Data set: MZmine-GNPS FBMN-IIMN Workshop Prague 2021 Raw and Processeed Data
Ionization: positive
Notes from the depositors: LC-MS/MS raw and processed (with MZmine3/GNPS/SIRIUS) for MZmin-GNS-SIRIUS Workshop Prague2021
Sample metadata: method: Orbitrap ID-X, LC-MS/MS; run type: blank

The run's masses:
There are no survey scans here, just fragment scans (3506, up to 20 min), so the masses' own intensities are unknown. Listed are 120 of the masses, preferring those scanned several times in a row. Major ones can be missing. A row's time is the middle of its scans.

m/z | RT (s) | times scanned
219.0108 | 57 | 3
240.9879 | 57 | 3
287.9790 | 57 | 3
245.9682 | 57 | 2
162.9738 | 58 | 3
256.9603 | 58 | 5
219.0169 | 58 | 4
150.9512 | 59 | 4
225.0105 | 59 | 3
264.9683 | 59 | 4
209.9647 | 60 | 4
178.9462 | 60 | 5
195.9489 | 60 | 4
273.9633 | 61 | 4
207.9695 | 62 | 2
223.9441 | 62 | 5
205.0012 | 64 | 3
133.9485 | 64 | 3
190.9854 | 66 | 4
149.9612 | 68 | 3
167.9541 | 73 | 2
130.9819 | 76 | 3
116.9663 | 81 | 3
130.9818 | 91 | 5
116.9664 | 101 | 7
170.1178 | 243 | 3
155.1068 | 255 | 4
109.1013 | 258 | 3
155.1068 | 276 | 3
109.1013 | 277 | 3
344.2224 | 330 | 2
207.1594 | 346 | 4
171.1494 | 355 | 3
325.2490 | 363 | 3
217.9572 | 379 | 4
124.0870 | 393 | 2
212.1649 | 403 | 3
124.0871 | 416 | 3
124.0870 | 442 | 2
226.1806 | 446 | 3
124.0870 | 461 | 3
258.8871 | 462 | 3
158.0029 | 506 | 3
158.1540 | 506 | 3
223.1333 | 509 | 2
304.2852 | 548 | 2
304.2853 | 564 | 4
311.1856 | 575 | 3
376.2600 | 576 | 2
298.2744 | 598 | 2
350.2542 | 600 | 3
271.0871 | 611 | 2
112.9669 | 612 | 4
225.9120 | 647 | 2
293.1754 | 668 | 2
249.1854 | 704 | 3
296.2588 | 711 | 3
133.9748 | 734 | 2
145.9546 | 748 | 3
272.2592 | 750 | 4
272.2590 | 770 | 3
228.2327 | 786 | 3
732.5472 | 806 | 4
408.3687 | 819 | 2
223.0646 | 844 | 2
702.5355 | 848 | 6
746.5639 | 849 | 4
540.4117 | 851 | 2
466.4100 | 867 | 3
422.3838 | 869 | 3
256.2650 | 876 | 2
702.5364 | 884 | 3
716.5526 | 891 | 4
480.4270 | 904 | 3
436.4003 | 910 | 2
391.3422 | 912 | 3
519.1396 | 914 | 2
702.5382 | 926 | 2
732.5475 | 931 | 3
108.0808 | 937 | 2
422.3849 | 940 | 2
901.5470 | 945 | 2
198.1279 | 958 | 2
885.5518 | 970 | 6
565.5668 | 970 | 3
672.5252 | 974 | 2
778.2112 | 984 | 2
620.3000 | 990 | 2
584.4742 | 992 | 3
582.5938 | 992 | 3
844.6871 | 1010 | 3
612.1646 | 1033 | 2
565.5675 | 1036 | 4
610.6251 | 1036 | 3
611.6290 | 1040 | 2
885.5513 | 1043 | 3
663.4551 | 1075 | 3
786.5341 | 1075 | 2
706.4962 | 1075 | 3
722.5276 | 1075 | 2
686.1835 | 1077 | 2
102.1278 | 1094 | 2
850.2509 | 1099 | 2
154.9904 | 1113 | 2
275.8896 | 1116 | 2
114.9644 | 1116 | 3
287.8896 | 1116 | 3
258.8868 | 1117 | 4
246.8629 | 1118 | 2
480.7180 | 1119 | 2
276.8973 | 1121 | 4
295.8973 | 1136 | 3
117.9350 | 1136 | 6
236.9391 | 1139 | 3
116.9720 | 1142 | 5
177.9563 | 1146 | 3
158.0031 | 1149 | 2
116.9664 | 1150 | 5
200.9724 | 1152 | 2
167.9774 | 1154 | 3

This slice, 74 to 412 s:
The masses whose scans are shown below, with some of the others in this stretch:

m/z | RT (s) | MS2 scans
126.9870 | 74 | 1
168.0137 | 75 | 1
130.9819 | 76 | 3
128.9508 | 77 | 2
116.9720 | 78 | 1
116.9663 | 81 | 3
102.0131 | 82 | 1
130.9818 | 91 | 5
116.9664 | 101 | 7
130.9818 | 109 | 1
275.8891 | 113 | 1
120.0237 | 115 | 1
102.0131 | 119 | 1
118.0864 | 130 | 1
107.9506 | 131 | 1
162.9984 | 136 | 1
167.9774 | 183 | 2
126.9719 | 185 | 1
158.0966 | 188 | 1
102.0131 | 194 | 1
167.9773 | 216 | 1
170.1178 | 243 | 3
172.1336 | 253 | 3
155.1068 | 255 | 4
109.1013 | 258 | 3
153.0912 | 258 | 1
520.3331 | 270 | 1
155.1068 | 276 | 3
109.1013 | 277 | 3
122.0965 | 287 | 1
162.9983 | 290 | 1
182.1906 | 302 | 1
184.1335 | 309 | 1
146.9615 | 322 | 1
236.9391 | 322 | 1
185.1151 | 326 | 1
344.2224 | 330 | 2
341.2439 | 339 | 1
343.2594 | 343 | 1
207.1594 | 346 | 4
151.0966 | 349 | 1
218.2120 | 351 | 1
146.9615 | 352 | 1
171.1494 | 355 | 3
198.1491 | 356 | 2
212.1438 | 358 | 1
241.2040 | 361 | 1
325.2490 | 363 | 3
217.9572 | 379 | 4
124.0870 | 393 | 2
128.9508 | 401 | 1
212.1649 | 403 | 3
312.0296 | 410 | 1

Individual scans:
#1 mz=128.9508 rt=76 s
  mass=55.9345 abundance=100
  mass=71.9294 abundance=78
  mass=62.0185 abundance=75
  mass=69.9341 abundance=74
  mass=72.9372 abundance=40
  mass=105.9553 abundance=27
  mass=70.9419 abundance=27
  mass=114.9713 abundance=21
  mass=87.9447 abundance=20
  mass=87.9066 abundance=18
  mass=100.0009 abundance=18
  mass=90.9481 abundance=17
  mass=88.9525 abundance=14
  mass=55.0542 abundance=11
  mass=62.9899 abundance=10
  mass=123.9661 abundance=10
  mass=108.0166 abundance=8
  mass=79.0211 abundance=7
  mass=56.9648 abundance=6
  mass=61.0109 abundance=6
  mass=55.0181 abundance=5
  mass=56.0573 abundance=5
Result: Likely inorganic or metal-containing ion.

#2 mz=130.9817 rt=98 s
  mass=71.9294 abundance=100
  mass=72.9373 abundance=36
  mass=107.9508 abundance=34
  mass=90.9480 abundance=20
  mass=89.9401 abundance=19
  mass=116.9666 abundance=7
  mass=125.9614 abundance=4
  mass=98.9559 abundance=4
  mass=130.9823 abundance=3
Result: Likely inorganic or metal-containing ion.

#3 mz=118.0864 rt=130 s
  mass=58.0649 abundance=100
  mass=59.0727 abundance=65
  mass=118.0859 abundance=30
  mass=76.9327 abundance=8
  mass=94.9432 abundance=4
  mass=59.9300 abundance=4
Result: Composition C5H12NO2+; not identified further.
Peak formulas, by exact mass: 58.0649 = C3H8N+ loss of C2H4O2; 118.0859 = C5H12NO2+ precursor

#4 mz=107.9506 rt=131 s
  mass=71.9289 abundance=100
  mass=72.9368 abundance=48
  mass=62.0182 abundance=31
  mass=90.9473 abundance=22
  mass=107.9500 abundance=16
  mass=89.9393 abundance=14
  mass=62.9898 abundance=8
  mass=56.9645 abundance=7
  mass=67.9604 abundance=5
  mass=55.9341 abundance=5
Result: Likely inorganic or metal-containing ion.

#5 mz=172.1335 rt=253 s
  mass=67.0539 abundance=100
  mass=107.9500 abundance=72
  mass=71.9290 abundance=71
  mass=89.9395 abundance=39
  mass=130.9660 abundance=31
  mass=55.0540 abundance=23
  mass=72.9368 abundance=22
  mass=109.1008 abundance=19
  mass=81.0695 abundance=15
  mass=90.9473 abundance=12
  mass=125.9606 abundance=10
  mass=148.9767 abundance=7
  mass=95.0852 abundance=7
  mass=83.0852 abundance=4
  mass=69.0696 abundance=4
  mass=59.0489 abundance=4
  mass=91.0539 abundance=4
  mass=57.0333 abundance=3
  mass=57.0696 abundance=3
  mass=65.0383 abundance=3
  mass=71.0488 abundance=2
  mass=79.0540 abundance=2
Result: Composition C9H18NO2+; not identified further. A better scan would help confirm this. Some main peaks are unassigned, so the spectrum may be mixed.

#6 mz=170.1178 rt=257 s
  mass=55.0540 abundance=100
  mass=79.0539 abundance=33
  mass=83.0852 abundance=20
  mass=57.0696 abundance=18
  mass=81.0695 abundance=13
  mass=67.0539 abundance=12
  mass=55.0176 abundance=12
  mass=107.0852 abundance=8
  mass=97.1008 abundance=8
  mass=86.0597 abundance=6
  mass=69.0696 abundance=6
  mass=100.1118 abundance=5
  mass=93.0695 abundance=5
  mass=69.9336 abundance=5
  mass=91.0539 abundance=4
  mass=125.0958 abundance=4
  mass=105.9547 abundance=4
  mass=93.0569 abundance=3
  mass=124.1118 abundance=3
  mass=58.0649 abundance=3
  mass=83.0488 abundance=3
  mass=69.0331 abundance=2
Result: Composition C9H16NO2+; not identified further.
Peak formulas, by exact mass: 55.0176 = C3H3O+ loss of C6H13NO; 55.0540 = C4H7+ loss of C5H9NO2; 57.0696 = C4H9+ loss of C5H7NO2; 67.0539 = C5H7+ loss of C4H9NO2; 69.0696 = C5H9+ loss of C4H7NO2; 79.0539 = C6H7+ loss of C3H9NO2; 81.0695 = C6H9+ loss of C3H7NO2; 83.0852 = C6H11+ loss of C3H5NO2; 86.0597 = C4H8NO+ loss of C5H8O; 93.0695 = C7H9+ loss of C2H7NO2; 97.1008 = C7H13+ loss of C2H3NO2; 100.1118 = C6H14N+ loss of C3H2O2; 107.0852 = C8H11+ loss of CH5NO2

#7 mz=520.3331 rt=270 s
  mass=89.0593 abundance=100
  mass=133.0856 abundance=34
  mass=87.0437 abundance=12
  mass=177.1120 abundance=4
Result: C22H46O12, seen as [M+NH4]+; assigned to undecaethylene glycol, OCCOCCOCCOCCOCCOCCOCCOCCOCCOCCOCCO. Class: Organooxygen compounds.
Structure candidates for C22H46O12 [M+NH4]+, most likely first: 0.96 undecaethylene glycol, OCCOCCOCCOCCOCCOCCOCCOCCOCCOCCOCCO; 0.04 something else
Peak formulas, by exact mass: 87.0437 = C4H7O2+; 89.0593 = C4H9O2+ (piece *CCOCCO); 133.0856 = C6H13O3+ (piece *CCOCCOCCO)

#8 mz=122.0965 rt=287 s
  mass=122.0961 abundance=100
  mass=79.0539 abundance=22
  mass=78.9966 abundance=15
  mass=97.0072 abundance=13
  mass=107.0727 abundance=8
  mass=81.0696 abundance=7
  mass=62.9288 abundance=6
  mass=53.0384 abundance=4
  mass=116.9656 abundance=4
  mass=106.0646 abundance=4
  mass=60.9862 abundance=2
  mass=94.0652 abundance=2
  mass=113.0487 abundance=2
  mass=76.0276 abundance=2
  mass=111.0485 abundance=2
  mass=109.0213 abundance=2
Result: Composition C8H12N+; not identified further. Class: Pyridines and derivatives.
Peak formulas, by exact mass: 53.0384 = C4H5+ loss of C4H7N; 79.0539 = C6H7+ loss of C2H5N; 81.0696 = C6H9+ loss of C2H3N; 94.0652 = C6H8N+ loss of C2H4; 106.0646 = C7H8N+ loss of CH4; 107.0727 = C7H9N+•; 122.0961 = C8H12N+ precursor

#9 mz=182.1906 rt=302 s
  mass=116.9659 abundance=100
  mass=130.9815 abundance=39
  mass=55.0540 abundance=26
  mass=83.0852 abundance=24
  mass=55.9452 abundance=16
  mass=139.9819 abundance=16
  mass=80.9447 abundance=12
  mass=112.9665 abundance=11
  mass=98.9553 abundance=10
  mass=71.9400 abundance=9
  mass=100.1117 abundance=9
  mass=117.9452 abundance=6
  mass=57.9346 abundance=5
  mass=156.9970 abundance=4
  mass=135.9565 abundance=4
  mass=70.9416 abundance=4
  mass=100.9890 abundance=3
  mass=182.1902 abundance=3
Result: Composition C12H24N+; not identified further. Some main peaks are unassigned, so the spectrum may be mixed.

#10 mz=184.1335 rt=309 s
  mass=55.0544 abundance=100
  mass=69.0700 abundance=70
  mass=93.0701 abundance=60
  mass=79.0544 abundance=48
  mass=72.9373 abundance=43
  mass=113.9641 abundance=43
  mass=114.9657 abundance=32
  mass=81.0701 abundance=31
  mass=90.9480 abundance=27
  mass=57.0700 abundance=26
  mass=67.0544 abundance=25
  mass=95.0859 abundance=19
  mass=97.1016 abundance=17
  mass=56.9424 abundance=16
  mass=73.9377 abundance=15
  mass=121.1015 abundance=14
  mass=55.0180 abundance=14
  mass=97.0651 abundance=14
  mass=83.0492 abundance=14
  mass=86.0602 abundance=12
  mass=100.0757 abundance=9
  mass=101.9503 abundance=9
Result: Composition C10H18NO2+; not identified further.
Peak formulas, by exact mass: 55.0180 = C3H3O+ loss of C7H15NO; 55.0544 = C4H7+ loss of C6H11NO2; 57.0700 = C4H9+ loss of C6H9NO2; 67.0544 = C5H7+ loss of C5H11NO2; 69.0700 = C5H9+ loss of C5H9NO2; 79.0544 = C6H7+ loss of C4H11NO2; 81.0701 = C6H9+ loss of C4H9NO2; 83.0492 = C5H7O+ loss of C5H11NO; 86.0602 = C4H8NO+ loss of C6H10O; 93.0701 = C7H9+ loss of C3H9NO2; 95.0859 = C7H11+ loss of C3H7NO2; 97.0651 = C6H9O+ loss of C4H9NO; 97.1016 = C7H13+ loss of C3H5NO2; 100.0757 = C5H10NO+ loss of C5H8O; 121.1015 = C9H13+ loss of CH5NO2

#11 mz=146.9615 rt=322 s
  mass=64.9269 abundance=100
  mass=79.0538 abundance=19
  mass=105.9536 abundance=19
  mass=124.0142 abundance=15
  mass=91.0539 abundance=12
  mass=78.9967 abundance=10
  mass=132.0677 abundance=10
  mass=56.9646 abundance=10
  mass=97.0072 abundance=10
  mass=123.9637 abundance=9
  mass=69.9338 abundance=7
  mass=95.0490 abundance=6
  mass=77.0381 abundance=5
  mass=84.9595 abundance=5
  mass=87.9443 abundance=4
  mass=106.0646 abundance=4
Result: Unassigned.

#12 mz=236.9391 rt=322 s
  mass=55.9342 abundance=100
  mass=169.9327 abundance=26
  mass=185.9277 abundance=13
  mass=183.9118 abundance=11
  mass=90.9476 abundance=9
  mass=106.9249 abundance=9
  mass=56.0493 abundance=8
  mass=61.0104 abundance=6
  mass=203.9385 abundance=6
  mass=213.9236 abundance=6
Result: Likely inorganic or metal-containing ion.

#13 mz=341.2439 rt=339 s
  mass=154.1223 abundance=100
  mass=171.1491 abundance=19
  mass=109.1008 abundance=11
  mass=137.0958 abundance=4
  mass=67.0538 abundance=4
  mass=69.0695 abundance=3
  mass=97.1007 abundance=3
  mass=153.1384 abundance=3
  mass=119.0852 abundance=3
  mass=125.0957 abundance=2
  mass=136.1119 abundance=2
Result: Likely formula C18H32N2O4 ([M+H]+, ion C18H33N2O4+).
Peak formulas, by exact mass: 109.1008 = C8H13+; 137.0958 = C9H13O+; 154.1223 = C9H16NO+ loss of C9H17NO3; 171.1491 = C9H19N2O+ loss of C9H14O3

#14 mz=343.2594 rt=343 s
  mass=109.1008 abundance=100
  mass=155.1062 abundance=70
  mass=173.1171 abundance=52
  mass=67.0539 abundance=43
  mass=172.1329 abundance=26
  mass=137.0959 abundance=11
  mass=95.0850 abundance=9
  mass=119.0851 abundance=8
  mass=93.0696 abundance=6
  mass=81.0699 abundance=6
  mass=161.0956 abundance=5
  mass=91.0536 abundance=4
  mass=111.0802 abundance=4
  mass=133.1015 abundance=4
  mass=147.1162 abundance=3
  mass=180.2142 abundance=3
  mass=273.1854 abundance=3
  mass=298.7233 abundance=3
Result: Ion formula probably C18H35N2O4+.
Peak formulas, by exact mass: 67.0539 = C5H7+; 81.0699 = C6H9+; 91.0536 = C7H7+; 93.0696 = C7H9+; 95.0850 = C7H11+; 109.1008 = C8H13+; 119.0851 = C9H11+; 137.0959 = C9H13O+; 155.1062 = C9H15O2+ loss of C9H20N2O2; 161.0956 = C11H13O+; 172.1329 = C9H18NO2+ loss of C9H17NO2; 173.1171 = C9H17O3+ loss of C9H18N2O

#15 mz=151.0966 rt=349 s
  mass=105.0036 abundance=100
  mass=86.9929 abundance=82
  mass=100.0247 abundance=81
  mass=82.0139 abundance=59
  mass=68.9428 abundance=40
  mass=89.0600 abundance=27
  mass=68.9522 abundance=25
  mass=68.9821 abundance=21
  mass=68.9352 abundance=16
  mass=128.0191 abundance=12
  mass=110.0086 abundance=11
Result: Likely formula C6H14O4 ([M+H]+, ion C6H15O4+). Some main peaks are unassigned, so the spectrum may be mixed.

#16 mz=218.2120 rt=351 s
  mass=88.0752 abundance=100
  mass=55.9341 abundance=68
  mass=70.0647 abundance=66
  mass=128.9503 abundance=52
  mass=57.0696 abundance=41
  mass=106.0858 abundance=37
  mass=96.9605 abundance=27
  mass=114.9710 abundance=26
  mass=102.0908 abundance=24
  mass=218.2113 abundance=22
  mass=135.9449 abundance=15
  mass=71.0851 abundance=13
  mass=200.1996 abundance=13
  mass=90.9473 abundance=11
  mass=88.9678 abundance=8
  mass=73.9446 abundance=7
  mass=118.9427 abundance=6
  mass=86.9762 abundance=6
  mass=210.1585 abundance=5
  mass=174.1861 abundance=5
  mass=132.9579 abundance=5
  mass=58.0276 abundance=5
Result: Composition C12H28NO2+; not identified further.
Structure candidates, most likely first: 0.34 2-[2-hydroxyethyl(octyl)amino]ethanol, CCCCCCCCN(CCO)CCO as [M+H]+; 0.25 Dodecanoic acid, CCCCCCCCCCCC(=O)O as [M+NH4]+; 0.41 something else
Peak formulas, by exact mass: 57.0696 = C4H9+ loss of C8H19NO2; 58.0276 = C2H4NO+; 70.0647 = C4H8N+; 71.0851 = C5H11+ loss of C7H17NO2; 88.0752 = C4H10NO+ loss of C8H18O; 102.0908 = C5H12NO+ loss of C7H16O; 106.0858 = C4H12NO2+ loss of C8H16; 200.1996 = C12H26NO+ loss of H2O; 218.2113 = C12H28NO2+ precursor

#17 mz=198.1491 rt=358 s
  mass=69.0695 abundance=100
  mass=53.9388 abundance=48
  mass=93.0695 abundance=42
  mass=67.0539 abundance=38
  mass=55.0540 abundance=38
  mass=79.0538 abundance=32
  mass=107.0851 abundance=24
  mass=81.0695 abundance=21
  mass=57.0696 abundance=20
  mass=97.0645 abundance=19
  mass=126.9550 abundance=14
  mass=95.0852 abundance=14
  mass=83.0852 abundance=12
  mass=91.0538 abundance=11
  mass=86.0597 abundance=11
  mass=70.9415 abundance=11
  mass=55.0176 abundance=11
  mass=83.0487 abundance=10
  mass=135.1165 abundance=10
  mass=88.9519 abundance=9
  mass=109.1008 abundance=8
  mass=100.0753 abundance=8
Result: Composition C11H20NO2+; not identified further.
Peak formulas, by exact mass: 55.0176 = C3H3O+ loss of C8H17NO; 55.0540 = C4H7+ loss of C7H13NO2; 57.0696 = C4H9+ loss of C7H11NO2; 67.0539 = C5H7+ loss of C6H13NO2; 69.0695 = C5H9+ loss of C6H11NO2; 79.0538 = C6H7+ loss of C5H13NO2; 81.0695 = C6H9+ loss of C5H11NO2; 83.0487 = C5H7O+ loss of C6H13NO; 83.0852 = C6H11+ loss of C5H9NO2; 86.0597 = C4H8NO+ loss of C7H12O; 91.0538 = C7H7+; 93.0695 = C7H9+ loss of C4H11NO2; 95.0852 = C7H11+ loss of C4H9NO2; 97.0645 = C6H9O+ loss of C5H11NO; 100.0753 = C5H10NO+ loss of C6H10O; 107.0851 = C8H11+ loss of C3H9NO2; 109.1008 = C8H13+ loss of C3H7NO2; 135.1165 = C10H15+ loss of CH5NO2

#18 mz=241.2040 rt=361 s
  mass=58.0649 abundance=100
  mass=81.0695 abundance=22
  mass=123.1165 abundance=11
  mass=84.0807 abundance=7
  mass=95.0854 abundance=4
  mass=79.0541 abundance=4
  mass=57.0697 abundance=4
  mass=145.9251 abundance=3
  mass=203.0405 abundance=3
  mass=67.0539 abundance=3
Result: Unassigned.

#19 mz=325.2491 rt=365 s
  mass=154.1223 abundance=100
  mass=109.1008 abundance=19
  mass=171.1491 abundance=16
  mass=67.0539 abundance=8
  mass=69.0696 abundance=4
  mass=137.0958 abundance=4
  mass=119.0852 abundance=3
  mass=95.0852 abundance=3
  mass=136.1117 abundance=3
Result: Likely formula C18H32N2O3 ([M+H]+, ion C18H33N2O3+).
Peak formulas, by exact mass: 67.0539 = C5H7+; 69.0696 = C5H9+; 109.1008 = C8H13+; 137.0958 = C9H13O+ loss of C9H20N2O2; 154.1223 = C9H16NO+ loss of C9H17NO2; 171.1491 = C9H19N2O+ loss of C9H14O2

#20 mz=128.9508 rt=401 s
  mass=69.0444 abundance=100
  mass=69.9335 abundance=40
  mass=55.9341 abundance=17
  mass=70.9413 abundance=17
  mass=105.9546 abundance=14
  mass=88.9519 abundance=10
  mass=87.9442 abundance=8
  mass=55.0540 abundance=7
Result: No confident match or formula.

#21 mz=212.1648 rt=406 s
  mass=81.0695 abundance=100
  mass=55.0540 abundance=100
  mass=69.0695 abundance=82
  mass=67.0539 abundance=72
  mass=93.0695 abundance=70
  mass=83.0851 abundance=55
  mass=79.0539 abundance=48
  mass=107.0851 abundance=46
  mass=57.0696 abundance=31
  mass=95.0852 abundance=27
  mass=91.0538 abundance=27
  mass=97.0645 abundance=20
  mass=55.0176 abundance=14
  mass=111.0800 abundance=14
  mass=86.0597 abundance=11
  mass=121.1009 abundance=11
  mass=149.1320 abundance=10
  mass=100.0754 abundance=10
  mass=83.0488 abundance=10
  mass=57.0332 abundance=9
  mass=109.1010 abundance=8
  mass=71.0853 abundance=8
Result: Composition C12H22NO2+; not identified further.
Peak formulas, by exact mass: 55.0176 = C3H3O+ loss of C9H19NO; 55.0540 = C4H7+ loss of C8H15NO2; 57.0332 = C3H5O+ loss of C9H17NO; 57.0696 = C4H9+ loss of C8H13NO2; 67.0539 = C5H7+ loss of C7H15NO2; 69.0695 = C5H9+ loss of C7H13NO2; 71.0853 = C5H11+ loss of C7H11NO2; 79.0539 = C6H7+ loss of C6H15NO2; 81.0695 = C6H9+ loss of C6H13NO2; 83.0488 = C5H7O+ loss of C7H15NO; 83.0851 = C6H11+ loss of C6H11NO2; 86.0597 = C4H8NO+ loss of C8H14O; 91.0538 = C7H7+; 93.0695 = C7H9+ loss of C5H13NO2; 95.0852 = C7H11+ loss of C5H11NO2; 97.0645 = C6H9O+ loss of C6H13NO; 100.0754 = C5H10NO+ loss of C7H12O; 107.0851 = C8H11+ loss of C4H11NO2; 109.1010 = C8H13+ loss of C4H9NO2; 111.0800 = C7H11O+ loss of C5H11NO; 121.1009 = C9H13+ loss of C3H9NO2; 149.1320 = C11H17+ loss of CH5NO2

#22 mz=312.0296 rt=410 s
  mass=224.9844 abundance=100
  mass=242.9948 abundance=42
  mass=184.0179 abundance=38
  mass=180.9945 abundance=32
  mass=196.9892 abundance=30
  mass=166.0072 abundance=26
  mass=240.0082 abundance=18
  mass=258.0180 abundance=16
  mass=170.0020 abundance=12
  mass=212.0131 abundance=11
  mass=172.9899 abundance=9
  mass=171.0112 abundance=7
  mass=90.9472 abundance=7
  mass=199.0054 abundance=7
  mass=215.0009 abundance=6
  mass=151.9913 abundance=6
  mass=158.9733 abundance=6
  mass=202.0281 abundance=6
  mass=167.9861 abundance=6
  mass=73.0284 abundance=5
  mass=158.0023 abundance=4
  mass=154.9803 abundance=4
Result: Ranked ion formulas (unconfirmed): C11H10N3O6S+, score 0.42.

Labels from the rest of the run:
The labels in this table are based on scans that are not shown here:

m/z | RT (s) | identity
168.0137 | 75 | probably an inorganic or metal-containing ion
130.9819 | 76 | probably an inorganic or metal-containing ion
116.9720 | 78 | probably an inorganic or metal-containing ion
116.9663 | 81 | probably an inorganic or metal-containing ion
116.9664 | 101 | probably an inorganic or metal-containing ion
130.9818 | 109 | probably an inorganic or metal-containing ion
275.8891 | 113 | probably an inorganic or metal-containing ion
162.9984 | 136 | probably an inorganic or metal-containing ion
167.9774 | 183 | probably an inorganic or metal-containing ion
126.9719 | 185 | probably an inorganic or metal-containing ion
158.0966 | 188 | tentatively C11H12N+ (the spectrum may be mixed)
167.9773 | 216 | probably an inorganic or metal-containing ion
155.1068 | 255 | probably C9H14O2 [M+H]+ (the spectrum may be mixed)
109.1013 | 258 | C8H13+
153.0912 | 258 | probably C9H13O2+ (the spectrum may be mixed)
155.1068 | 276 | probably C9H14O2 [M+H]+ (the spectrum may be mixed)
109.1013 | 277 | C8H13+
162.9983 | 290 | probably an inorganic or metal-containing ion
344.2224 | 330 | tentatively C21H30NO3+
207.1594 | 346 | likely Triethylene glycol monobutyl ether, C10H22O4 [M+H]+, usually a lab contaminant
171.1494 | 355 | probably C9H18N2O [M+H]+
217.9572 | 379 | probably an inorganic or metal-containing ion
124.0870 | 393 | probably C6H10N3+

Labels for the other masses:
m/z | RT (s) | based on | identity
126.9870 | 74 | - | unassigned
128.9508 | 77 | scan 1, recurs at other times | probably an inorganic or metal-containing ion (perhaps background, or a peak's tail)
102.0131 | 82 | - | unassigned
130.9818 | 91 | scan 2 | probably an inorganic or metal-containing ion
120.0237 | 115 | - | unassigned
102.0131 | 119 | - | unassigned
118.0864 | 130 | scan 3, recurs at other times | C5H12NO2+ (perhaps background, or a peak's tail)
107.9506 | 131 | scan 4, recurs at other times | probably an inorganic or metal-containing ion (perhaps background, or a peak's tail)
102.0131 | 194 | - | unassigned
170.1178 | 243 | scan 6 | C9H16NO2+
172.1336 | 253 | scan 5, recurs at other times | probably C9H18NO2+ (the spectrum may be mixed) (perhaps background, or a peak's tail)
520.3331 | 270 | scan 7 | undecaethylene glycol, C22H46O12 [M+NH4]+, usually a lab contaminant
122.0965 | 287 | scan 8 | C8H12N+
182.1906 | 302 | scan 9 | probably C12H24N+ (the spectrum may be mixed)
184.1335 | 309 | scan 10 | C10H18NO2+
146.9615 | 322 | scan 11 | unassigned
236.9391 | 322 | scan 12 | probably an inorganic or metal-containing ion
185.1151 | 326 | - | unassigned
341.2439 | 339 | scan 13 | probably C18H32N2O4 [M+H]+
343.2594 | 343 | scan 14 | tentatively C18H35N2O4+
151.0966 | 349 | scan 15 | probably C6H14O4 [M+H]+ (the spectrum may be mixed)
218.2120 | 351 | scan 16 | C12H28NO2+
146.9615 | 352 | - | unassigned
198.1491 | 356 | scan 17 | C11H20NO2+
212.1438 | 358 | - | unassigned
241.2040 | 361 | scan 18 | unassigned
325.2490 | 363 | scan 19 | probably C18H32N2O3 [M+H]+
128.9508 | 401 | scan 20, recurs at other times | unassigned (perhaps background, or a peak's tail)
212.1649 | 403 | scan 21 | C12H22NO2+
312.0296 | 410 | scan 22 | unassigned